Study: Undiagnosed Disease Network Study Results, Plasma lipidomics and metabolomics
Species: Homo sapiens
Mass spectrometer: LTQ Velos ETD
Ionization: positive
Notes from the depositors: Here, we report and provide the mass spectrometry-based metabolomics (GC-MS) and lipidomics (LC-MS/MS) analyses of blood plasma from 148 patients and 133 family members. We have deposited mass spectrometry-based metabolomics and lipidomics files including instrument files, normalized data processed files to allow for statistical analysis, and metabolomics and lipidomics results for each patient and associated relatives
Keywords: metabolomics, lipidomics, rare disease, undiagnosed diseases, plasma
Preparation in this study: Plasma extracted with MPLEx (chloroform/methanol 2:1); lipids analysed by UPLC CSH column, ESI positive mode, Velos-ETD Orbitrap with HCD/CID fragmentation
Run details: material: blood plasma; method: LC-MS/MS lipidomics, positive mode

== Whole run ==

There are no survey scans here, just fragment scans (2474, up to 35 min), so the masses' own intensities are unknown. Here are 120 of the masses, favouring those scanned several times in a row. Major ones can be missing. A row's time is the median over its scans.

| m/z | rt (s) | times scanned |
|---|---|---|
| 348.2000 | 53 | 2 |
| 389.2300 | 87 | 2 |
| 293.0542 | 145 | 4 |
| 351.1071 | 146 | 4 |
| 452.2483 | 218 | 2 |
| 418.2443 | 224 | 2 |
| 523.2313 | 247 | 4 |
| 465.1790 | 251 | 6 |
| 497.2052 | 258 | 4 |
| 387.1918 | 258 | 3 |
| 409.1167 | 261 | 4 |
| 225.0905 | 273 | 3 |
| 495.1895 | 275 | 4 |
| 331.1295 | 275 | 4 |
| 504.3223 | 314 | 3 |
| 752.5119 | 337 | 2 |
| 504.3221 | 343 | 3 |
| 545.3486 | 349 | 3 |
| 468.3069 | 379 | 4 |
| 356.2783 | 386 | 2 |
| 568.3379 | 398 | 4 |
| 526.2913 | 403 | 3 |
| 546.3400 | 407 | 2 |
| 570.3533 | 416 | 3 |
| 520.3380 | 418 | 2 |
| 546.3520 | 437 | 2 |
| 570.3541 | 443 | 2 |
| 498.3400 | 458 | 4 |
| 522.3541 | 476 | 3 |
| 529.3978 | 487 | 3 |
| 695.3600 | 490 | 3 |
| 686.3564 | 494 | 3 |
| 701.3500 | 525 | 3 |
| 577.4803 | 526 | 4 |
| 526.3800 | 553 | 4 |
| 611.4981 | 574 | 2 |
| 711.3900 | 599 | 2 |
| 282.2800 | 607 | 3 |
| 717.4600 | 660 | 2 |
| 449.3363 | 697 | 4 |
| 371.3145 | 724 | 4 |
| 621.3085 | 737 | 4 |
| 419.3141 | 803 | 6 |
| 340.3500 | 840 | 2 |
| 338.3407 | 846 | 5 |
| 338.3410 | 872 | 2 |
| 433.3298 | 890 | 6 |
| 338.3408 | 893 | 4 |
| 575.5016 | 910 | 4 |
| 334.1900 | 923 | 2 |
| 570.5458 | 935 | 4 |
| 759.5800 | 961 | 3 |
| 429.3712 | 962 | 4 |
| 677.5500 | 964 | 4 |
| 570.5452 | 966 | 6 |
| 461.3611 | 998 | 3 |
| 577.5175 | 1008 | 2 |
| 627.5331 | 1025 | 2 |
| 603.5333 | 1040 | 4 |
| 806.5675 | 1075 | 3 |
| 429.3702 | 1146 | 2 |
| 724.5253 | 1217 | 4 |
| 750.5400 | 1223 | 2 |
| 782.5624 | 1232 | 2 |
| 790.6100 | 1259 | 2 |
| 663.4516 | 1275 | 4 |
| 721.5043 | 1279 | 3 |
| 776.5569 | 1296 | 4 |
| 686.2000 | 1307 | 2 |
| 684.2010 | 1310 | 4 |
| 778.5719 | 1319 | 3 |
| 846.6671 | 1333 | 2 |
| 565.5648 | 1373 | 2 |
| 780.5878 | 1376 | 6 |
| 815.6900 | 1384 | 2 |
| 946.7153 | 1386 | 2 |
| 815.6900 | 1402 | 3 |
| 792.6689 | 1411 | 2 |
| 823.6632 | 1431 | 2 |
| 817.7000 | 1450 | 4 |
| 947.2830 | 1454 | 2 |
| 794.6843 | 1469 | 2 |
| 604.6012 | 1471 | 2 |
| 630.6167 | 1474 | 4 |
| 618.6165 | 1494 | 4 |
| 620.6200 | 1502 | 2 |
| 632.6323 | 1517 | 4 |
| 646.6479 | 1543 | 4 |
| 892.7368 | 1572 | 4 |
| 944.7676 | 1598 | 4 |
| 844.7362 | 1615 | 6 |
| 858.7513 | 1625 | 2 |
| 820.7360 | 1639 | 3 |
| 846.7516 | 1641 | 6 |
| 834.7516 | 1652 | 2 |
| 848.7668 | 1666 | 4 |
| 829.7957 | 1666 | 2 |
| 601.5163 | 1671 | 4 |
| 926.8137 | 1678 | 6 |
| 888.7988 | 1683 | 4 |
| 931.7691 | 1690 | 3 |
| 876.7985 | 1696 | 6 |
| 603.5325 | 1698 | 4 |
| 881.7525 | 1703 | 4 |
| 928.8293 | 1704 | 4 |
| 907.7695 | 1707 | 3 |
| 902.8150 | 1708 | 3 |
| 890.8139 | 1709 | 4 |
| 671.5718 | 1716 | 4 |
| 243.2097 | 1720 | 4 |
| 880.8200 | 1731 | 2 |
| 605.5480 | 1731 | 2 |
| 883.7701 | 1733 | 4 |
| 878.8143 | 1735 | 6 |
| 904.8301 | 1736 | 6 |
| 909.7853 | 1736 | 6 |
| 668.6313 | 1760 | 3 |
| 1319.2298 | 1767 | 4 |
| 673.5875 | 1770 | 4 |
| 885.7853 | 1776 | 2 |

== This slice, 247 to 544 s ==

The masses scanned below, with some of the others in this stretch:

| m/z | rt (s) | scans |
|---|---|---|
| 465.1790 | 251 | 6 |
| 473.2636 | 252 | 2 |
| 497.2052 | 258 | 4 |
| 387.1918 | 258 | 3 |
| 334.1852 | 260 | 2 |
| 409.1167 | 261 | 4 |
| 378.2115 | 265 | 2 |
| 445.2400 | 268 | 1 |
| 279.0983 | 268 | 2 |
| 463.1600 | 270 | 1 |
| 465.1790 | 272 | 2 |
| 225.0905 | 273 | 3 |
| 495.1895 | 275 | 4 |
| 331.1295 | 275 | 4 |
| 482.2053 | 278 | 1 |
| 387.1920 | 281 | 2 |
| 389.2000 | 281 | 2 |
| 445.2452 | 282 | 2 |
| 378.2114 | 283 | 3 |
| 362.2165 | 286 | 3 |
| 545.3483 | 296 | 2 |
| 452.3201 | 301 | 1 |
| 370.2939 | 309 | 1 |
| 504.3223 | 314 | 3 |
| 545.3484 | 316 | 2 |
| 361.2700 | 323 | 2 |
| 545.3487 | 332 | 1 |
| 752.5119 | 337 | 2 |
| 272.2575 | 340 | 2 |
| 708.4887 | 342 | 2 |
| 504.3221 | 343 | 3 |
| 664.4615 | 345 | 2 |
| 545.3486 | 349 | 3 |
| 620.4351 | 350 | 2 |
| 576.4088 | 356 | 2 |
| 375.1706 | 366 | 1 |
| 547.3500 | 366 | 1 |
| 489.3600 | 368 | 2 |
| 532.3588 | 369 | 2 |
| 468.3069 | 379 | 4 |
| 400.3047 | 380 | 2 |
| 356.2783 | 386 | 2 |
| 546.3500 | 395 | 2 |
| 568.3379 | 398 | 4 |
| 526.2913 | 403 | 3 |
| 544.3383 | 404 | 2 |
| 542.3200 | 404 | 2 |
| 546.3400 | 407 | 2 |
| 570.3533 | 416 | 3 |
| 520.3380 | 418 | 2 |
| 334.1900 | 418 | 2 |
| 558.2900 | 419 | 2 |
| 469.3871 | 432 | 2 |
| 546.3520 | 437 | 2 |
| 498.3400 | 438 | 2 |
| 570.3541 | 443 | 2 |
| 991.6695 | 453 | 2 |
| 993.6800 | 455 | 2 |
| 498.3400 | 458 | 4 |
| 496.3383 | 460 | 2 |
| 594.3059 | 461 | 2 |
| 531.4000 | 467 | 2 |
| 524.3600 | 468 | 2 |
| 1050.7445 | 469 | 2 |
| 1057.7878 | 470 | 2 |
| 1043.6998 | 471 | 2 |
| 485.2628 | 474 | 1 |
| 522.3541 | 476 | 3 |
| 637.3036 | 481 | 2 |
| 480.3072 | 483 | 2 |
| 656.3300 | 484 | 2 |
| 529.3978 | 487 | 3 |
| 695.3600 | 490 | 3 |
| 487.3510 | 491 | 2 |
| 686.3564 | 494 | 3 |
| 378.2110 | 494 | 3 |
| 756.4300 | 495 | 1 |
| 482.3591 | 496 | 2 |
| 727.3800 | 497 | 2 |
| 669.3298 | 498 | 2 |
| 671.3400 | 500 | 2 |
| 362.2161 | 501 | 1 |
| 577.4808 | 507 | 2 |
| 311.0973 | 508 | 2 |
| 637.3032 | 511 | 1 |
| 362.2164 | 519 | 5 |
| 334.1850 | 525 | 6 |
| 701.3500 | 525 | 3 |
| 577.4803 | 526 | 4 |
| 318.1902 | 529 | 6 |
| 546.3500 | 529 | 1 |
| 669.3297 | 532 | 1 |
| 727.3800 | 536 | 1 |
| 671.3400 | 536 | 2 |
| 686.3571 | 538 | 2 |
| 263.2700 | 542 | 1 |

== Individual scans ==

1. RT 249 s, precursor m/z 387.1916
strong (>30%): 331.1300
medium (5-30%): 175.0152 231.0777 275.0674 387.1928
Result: Neutral losses: C4H8 to 331.1300. Tentative formulas, best first: C19H32O6P+ 0.57; C24H28NaO3+ 0.09.

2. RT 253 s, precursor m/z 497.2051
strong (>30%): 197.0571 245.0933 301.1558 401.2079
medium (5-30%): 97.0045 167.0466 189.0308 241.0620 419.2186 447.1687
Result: Ion formula probably C21H39O9P2+. Estimated probability 0.51.

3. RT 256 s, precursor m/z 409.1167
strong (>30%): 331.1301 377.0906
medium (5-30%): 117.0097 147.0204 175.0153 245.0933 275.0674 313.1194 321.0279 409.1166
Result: Likely metal adduct ion. Estimated probability 0.80.

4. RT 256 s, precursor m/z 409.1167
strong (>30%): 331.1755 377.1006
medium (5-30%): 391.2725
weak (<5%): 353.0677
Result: Likely metal adduct ion. This scan alone may not settle the call. Estimated probability 0.79.

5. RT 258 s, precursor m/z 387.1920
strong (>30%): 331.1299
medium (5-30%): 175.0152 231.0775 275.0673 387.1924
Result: Neutral losses: C4H8 to 331.1299. Tentative formulas, best first: C19H32O6P+ 0.54.

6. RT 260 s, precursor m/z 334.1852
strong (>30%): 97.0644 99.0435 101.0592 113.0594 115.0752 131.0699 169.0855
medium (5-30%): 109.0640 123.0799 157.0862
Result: Ion C15H28NO7+, likely [M+NH4]+ of C15H24O7; structure open. This scan alone may not settle the call. Estimated probability 0.75.

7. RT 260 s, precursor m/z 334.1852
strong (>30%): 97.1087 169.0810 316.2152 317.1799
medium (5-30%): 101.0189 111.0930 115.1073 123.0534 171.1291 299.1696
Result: Composition C15H28NO7+; not identified further. This scan alone may not settle the call. Much of the strong signal is not assigned to this ion.

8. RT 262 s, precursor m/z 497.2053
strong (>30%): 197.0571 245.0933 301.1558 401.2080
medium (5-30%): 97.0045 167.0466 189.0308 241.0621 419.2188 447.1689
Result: Ion formula probably C21H39O9P2+. Estimated probability 0.51.

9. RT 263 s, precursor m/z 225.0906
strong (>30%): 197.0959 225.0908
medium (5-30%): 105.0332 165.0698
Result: Neutral losses: CO to 197.0959, C2H4O2 to 165.0698. [M+H-H2O]+ of C15H14O3; best candidate, uncertain: methyl 2-hydroxy-2,2-diphenylacetate, COC(=O)C(O)(c1ccccc1)c1ccccc1. Estimated probability 0.69.
Chance of each structure for C15H14O3 [M+H-H2O]+:
- methyl 2-hydroxy-2,2-diphenylacetate, COC(=O)C(O)(c1ccccc1)c1ccccc1 (0.69)
- other (0.31)

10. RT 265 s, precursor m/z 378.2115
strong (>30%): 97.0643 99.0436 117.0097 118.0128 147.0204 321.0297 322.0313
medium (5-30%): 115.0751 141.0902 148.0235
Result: By mass alone: 115.0751 C6H11O2+, 99.0436 C5H7O2+, 97.0643 C6H9O+.

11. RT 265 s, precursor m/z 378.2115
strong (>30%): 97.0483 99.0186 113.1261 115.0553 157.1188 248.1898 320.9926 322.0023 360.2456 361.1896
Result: By mass alone: 99.0186 C3H3N2O2+.

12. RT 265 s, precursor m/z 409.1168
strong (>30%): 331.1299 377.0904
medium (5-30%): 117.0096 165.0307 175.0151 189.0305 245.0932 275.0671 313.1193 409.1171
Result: Likely metal adduct ion. Estimated probability 0.80.

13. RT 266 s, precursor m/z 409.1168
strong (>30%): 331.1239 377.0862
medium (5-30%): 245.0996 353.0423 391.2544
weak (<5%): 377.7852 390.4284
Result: Likely metal adduct ion. This scan alone may not settle the call. Estimated probability 0.79.

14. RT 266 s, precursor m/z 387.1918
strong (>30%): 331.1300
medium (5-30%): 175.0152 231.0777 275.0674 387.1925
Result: Neutral losses: C4H8 to 331.1300. Tentative formulas, best first: C19H32O6P+ 0.57; C24H28NaO3+ 0.09.

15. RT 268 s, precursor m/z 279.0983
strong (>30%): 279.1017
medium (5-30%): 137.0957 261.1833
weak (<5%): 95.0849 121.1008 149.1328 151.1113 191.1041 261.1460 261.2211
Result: By mass alone: 151.1113 C10H15O+, 137.0957 C9H13O+, 121.1008 C9H13+, 95.0849 C7H11+.

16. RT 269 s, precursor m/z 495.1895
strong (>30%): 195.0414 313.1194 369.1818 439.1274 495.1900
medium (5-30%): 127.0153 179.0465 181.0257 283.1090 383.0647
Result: Neutral losses: C4H8 to 439.1274. Tentative formulas, best first: C21H37O9P2+ 0.82. Top candidate: [M+H]+ of C21H36O9P2.

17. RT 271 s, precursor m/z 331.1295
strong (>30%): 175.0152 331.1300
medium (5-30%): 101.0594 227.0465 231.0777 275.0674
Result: Neutral losses: C4H8 to 275.0674. Ion formula probably C15H24O6P+. Estimated probability 0.50.
Chance of each structure for C15H23O6P [M+H]+:
- CCCCOP(=O)(OCC1(CO)COC1)Oc1ccccc1 (in silico) (0.15)
- other (0.85)

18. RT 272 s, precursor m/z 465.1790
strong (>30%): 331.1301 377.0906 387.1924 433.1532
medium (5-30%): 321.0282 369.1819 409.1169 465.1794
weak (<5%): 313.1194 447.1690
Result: Neutral losses: CH4O to 433.1532, C4H8 to 409.1169. Tentative formulas, best first: C20H35O8P2+ 0.65. Top candidate: [M+H]+ of C20H34O8P2.

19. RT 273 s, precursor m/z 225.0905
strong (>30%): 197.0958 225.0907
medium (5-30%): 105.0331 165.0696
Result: Neutral losses: CO to 197.0958, C2H4O2 to 165.0696. [M+H-H2O]+ of C15H14O3; best candidate, uncertain: methyl 2-hydroxy-2,2-diphenylacetate, COC(=O)C(O)(c1ccccc1)c1ccccc1. Estimated probability 0.69.
Chance of each structure for C15H14O3 [M+H-H2O]+:
- methyl 2-hydroxy-2,2-diphenylacetate, COC(=O)C(O)(c1ccccc1)c1ccccc1 (0.69)
- other (0.31)

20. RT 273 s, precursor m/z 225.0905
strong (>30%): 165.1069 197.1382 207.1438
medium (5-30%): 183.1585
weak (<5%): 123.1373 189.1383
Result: Composition C15H13O2+; not identified further. This scan alone may not settle the call. Much of the strong signal is not assigned to this ion.

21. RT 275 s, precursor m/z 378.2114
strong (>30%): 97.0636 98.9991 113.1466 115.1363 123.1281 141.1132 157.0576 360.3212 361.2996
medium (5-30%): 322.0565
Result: By mass alone: 141.1132 C6H13N4+.

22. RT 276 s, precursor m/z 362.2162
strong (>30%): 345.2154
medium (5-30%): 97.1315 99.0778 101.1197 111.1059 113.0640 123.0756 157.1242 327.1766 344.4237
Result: Composition C17H32NO7+; not identified further. This scan alone may not settle the call.

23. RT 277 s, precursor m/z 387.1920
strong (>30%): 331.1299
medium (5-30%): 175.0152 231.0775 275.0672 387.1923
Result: Neutral losses: C4H8 to 331.1299. Tentative formulas, best first: C19H32O6P+ 0.57; C24H28NaO3+ 0.09.

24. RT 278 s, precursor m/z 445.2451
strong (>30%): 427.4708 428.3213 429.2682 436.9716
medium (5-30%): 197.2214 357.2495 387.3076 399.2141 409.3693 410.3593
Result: Unknown.

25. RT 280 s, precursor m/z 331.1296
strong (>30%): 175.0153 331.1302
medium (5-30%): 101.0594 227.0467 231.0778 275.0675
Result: Neutral losses: C4H8 to 275.0675. Ion formula probably C15H24O6P+. Estimated probability 0.50.
Chance of each structure for C15H23O6P [M+H]+:
- CCCCOP(=O)(OCC1(CO)COC1)Oc1ccccc1 (in silico) (0.15)
- other (0.85)

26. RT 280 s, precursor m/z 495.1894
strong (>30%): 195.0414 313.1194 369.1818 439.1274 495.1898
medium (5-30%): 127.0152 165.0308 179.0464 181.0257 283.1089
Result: Neutral losses: C4H8 to 439.1274. Tentative formulas, best first: C21H37O9P2+ 0.82. Top candidate: [M+H]+ of C21H36O9P2.

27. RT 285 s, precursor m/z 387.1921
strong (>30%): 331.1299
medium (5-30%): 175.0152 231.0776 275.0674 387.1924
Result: Neutral losses: C4H8 to 331.1299. Tentative formulas, best first: C19H32O6P+ 0.56; C24H28NaO3+ 0.09.

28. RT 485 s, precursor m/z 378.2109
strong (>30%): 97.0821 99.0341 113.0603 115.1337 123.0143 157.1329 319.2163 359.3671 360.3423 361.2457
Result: Ion formula probably C17H32NO8+. This scan alone may not settle the call. Much of the strong signal is not assigned to this ion.

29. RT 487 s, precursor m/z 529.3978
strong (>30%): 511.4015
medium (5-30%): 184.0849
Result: Ion formula probably C32H53N2O4+. This scan alone may not settle the call. Much of the strong signal is not assigned to this ion.

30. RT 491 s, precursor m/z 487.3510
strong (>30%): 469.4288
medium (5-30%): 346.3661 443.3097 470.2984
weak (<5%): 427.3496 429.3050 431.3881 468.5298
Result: Ion formula probably C29H47N2O4+. This scan alone may not settle the call. Much of the strong signal is not assigned to this ion.

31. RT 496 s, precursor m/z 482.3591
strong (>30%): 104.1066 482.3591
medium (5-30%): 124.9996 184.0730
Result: Probably LPC O-16:0, C24H52NO6P, as [M+H]+. Estimated probability 0.84.

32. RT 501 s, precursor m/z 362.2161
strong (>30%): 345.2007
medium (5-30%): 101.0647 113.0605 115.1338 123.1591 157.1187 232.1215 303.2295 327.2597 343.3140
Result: Composition C17H32NO7+; not identified further. This scan alone may not settle the call.

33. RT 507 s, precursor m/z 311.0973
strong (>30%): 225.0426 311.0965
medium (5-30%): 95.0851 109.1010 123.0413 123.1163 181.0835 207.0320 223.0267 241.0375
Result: Likely siloxane background ion. Estimated probability 0.95.

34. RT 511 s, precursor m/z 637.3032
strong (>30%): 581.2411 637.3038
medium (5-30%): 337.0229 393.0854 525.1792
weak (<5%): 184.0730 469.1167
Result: Neutral losses: C4H8 to 581.2411. [M+H]+ of C33H50O8P2; best candidate, uncertain: CC(C)(C)c1ccc(OP2(=O)OCC3(CO2)COP(=O)(Oc2ccc(C(C)(C)C)cc2C(C)(C)C)OC3)c(C(C)(C)C)c1. This scan alone may not settle the call. Estimated probability 0.60.
Chance of each structure for C33H50O8P2 [M+H]+:
- CC(C)(C)c1ccc(OP2(=O)OCC3(CO2)COP(=O)(Oc2ccc(C(C)(C)C)cc2C(C)(C)C)OC3)c(C(C)(C)C)c1 (0.60)
- other (0.40)

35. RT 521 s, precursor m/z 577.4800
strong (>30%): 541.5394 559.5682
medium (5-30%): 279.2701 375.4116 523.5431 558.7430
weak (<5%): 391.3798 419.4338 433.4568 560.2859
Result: Composition C36H65O5+; not identified further. This scan alone may not settle the call. Much of the strong signal is not assigned to this ion.

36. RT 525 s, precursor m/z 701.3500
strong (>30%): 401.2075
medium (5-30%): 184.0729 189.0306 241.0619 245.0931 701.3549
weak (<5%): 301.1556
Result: Tentative formulas, best first: C36H54NaO12+ 0.22.

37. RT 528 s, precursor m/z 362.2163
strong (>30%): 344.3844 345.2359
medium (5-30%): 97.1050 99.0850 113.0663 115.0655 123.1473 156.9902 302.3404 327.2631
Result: Composition C17H32NO7+; not identified further. This scan alone may not settle the call. Much of the strong signal is not assigned to this ion.

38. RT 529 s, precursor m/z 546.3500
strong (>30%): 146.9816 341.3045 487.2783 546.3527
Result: Neutral losses: C3H9N to 487.2783. Probably LPC 18:0, C26H54NO7P, as [M+Na]+. Estimated probability 0.74.

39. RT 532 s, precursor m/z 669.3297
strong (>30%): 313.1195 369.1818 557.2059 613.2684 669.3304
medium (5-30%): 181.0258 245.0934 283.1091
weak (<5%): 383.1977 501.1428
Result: Neutral losses: C4H8 to 613.2684. Tentative formulas, best first: C34H55O9P2+ 0.18.

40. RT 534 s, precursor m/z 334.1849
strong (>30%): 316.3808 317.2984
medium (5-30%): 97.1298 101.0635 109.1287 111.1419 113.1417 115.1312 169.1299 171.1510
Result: Composition C15H28NO7+; not identified further. This scan alone may not settle the call. Much of the strong signal is not assigned to this ion.

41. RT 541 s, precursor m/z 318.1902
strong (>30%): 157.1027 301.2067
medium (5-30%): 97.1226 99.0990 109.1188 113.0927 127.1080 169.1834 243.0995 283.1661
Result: Composition C15H28NO6+; not identified further. This scan alone may not settle the call. Much of the strong signal is not assigned to this ion.

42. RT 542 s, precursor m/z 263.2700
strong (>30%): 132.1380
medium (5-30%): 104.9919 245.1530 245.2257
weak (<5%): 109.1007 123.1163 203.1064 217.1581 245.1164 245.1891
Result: Ion formula probably C14H35N2O2+. Estimated probability 0.74.

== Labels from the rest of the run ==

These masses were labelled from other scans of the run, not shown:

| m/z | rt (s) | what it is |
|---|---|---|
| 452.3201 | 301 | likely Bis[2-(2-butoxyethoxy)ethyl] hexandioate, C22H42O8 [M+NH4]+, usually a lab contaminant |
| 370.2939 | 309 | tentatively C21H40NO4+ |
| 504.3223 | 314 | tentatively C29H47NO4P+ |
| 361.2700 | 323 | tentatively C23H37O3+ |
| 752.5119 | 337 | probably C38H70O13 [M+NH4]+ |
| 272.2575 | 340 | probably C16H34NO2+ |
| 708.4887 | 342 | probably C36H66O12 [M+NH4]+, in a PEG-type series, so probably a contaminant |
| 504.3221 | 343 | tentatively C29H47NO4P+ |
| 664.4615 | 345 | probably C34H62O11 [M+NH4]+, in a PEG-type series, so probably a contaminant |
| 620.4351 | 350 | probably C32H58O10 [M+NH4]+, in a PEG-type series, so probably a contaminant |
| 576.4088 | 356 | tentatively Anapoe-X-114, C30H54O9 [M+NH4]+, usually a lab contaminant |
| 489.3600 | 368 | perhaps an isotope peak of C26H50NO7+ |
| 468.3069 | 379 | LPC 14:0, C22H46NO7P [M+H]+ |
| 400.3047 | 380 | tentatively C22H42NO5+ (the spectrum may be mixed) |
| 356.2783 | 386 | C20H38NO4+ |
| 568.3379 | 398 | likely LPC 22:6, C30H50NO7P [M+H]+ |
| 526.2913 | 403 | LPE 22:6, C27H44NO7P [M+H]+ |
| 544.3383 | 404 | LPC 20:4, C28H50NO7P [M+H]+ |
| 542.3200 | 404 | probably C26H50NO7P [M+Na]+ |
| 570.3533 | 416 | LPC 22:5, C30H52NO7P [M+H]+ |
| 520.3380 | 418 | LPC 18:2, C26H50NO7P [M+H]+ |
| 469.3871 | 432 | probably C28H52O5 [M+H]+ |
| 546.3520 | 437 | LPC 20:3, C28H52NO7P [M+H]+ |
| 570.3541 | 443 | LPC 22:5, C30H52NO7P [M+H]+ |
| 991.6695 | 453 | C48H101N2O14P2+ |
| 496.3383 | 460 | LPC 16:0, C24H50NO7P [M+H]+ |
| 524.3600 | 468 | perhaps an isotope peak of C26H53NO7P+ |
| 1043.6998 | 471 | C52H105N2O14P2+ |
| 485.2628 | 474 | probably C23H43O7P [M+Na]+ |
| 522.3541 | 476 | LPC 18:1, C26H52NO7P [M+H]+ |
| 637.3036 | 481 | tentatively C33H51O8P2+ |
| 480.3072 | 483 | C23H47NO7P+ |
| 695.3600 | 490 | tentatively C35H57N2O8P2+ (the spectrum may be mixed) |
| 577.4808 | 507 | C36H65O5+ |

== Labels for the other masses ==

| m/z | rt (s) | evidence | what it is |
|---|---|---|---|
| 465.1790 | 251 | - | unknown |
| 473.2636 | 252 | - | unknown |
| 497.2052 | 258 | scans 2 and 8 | tentatively C21H39O9P2+ |
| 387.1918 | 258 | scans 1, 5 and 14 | unknown |
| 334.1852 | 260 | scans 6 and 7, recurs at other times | probably C15H24O7 [M+NH4]+ (perhaps background, or a peak's tail) |
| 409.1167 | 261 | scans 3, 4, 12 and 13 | probably a metal adduct ion |
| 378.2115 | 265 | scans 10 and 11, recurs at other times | unknown (perhaps background, or a peak's tail) |
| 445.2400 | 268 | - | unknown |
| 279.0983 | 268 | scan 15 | unknown |
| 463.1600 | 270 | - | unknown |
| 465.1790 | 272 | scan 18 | unknown |
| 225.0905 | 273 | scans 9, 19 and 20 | tentatively methyl 2-hydroxy-2,2-diphenylacetate, C15H14O3 [M+H-H2O]+ |
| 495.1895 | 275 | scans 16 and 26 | unknown |
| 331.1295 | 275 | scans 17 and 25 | tentatively C15H24O6P+ |
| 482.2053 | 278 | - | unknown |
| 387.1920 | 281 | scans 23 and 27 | unknown |
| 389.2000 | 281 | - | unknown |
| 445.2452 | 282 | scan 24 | unknown |
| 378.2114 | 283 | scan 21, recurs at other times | unknown (perhaps background, or a peak's tail) |
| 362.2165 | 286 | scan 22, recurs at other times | probably C17H32NO7+ (perhaps background, or a peak's tail) |
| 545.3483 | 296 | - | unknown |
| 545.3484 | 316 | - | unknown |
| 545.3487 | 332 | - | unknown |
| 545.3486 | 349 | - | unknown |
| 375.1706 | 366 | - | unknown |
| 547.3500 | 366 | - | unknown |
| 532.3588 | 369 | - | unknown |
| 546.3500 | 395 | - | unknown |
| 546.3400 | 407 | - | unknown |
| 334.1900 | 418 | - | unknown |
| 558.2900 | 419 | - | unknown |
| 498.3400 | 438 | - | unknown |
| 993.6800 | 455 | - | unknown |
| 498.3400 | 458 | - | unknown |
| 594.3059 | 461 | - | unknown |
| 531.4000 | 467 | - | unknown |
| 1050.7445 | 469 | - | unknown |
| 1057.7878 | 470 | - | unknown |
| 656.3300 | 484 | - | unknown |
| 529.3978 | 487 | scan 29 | tentatively C32H53N2O4+ (the spectrum may be mixed) |
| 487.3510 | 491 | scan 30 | tentatively C29H47N2O4+ (the spectrum may be mixed) |
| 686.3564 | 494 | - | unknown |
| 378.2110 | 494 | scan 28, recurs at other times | tentatively C17H32NO8+ (the spectrum may be mixed) (perhaps background, or a peak's tail) |
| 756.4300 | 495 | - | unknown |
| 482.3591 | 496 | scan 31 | likely LPC O-16:0, C24H52NO6P [M+H]+ |
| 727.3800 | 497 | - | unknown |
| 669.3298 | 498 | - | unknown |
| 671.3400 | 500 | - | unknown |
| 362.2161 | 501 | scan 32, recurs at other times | probably C17H32NO7+ (perhaps background, or a peak's tail) |
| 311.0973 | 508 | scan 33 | probably a siloxane background ion |
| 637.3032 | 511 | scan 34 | tentatively CC(C)(C)c1ccc(OP2(=O)OCC3(CO2)COP(=O)(Oc2ccc(C(C)(C)C)cc2C(C)(C)C)OC3)c(C(C)(C)C)c1, C33H50O8P2 [M+H]+, usually a lab contaminant |
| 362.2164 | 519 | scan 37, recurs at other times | probably C17H32NO7+ (the spectrum may be mixed) (perhaps background, or a peak's tail) |
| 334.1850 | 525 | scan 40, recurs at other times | probably C15H28NO7+ (the spectrum may be mixed) (perhaps background, or a peak's tail) |
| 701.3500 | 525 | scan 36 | unknown |
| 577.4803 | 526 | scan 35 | probably C36H65O5+ (the spectrum may be mixed) |
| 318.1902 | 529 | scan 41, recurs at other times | probably C15H28NO6+ (the spectrum may be mixed) (perhaps background, or a peak's tail) |
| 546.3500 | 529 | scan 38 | likely LPC 18:0, C26H54NO7P [M+Na]+ |
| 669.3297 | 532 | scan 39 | unknown |
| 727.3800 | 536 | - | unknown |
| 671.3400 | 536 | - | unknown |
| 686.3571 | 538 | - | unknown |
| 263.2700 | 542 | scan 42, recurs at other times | tentatively C14H35N2O2+ (perhaps background, or a peak's tail) |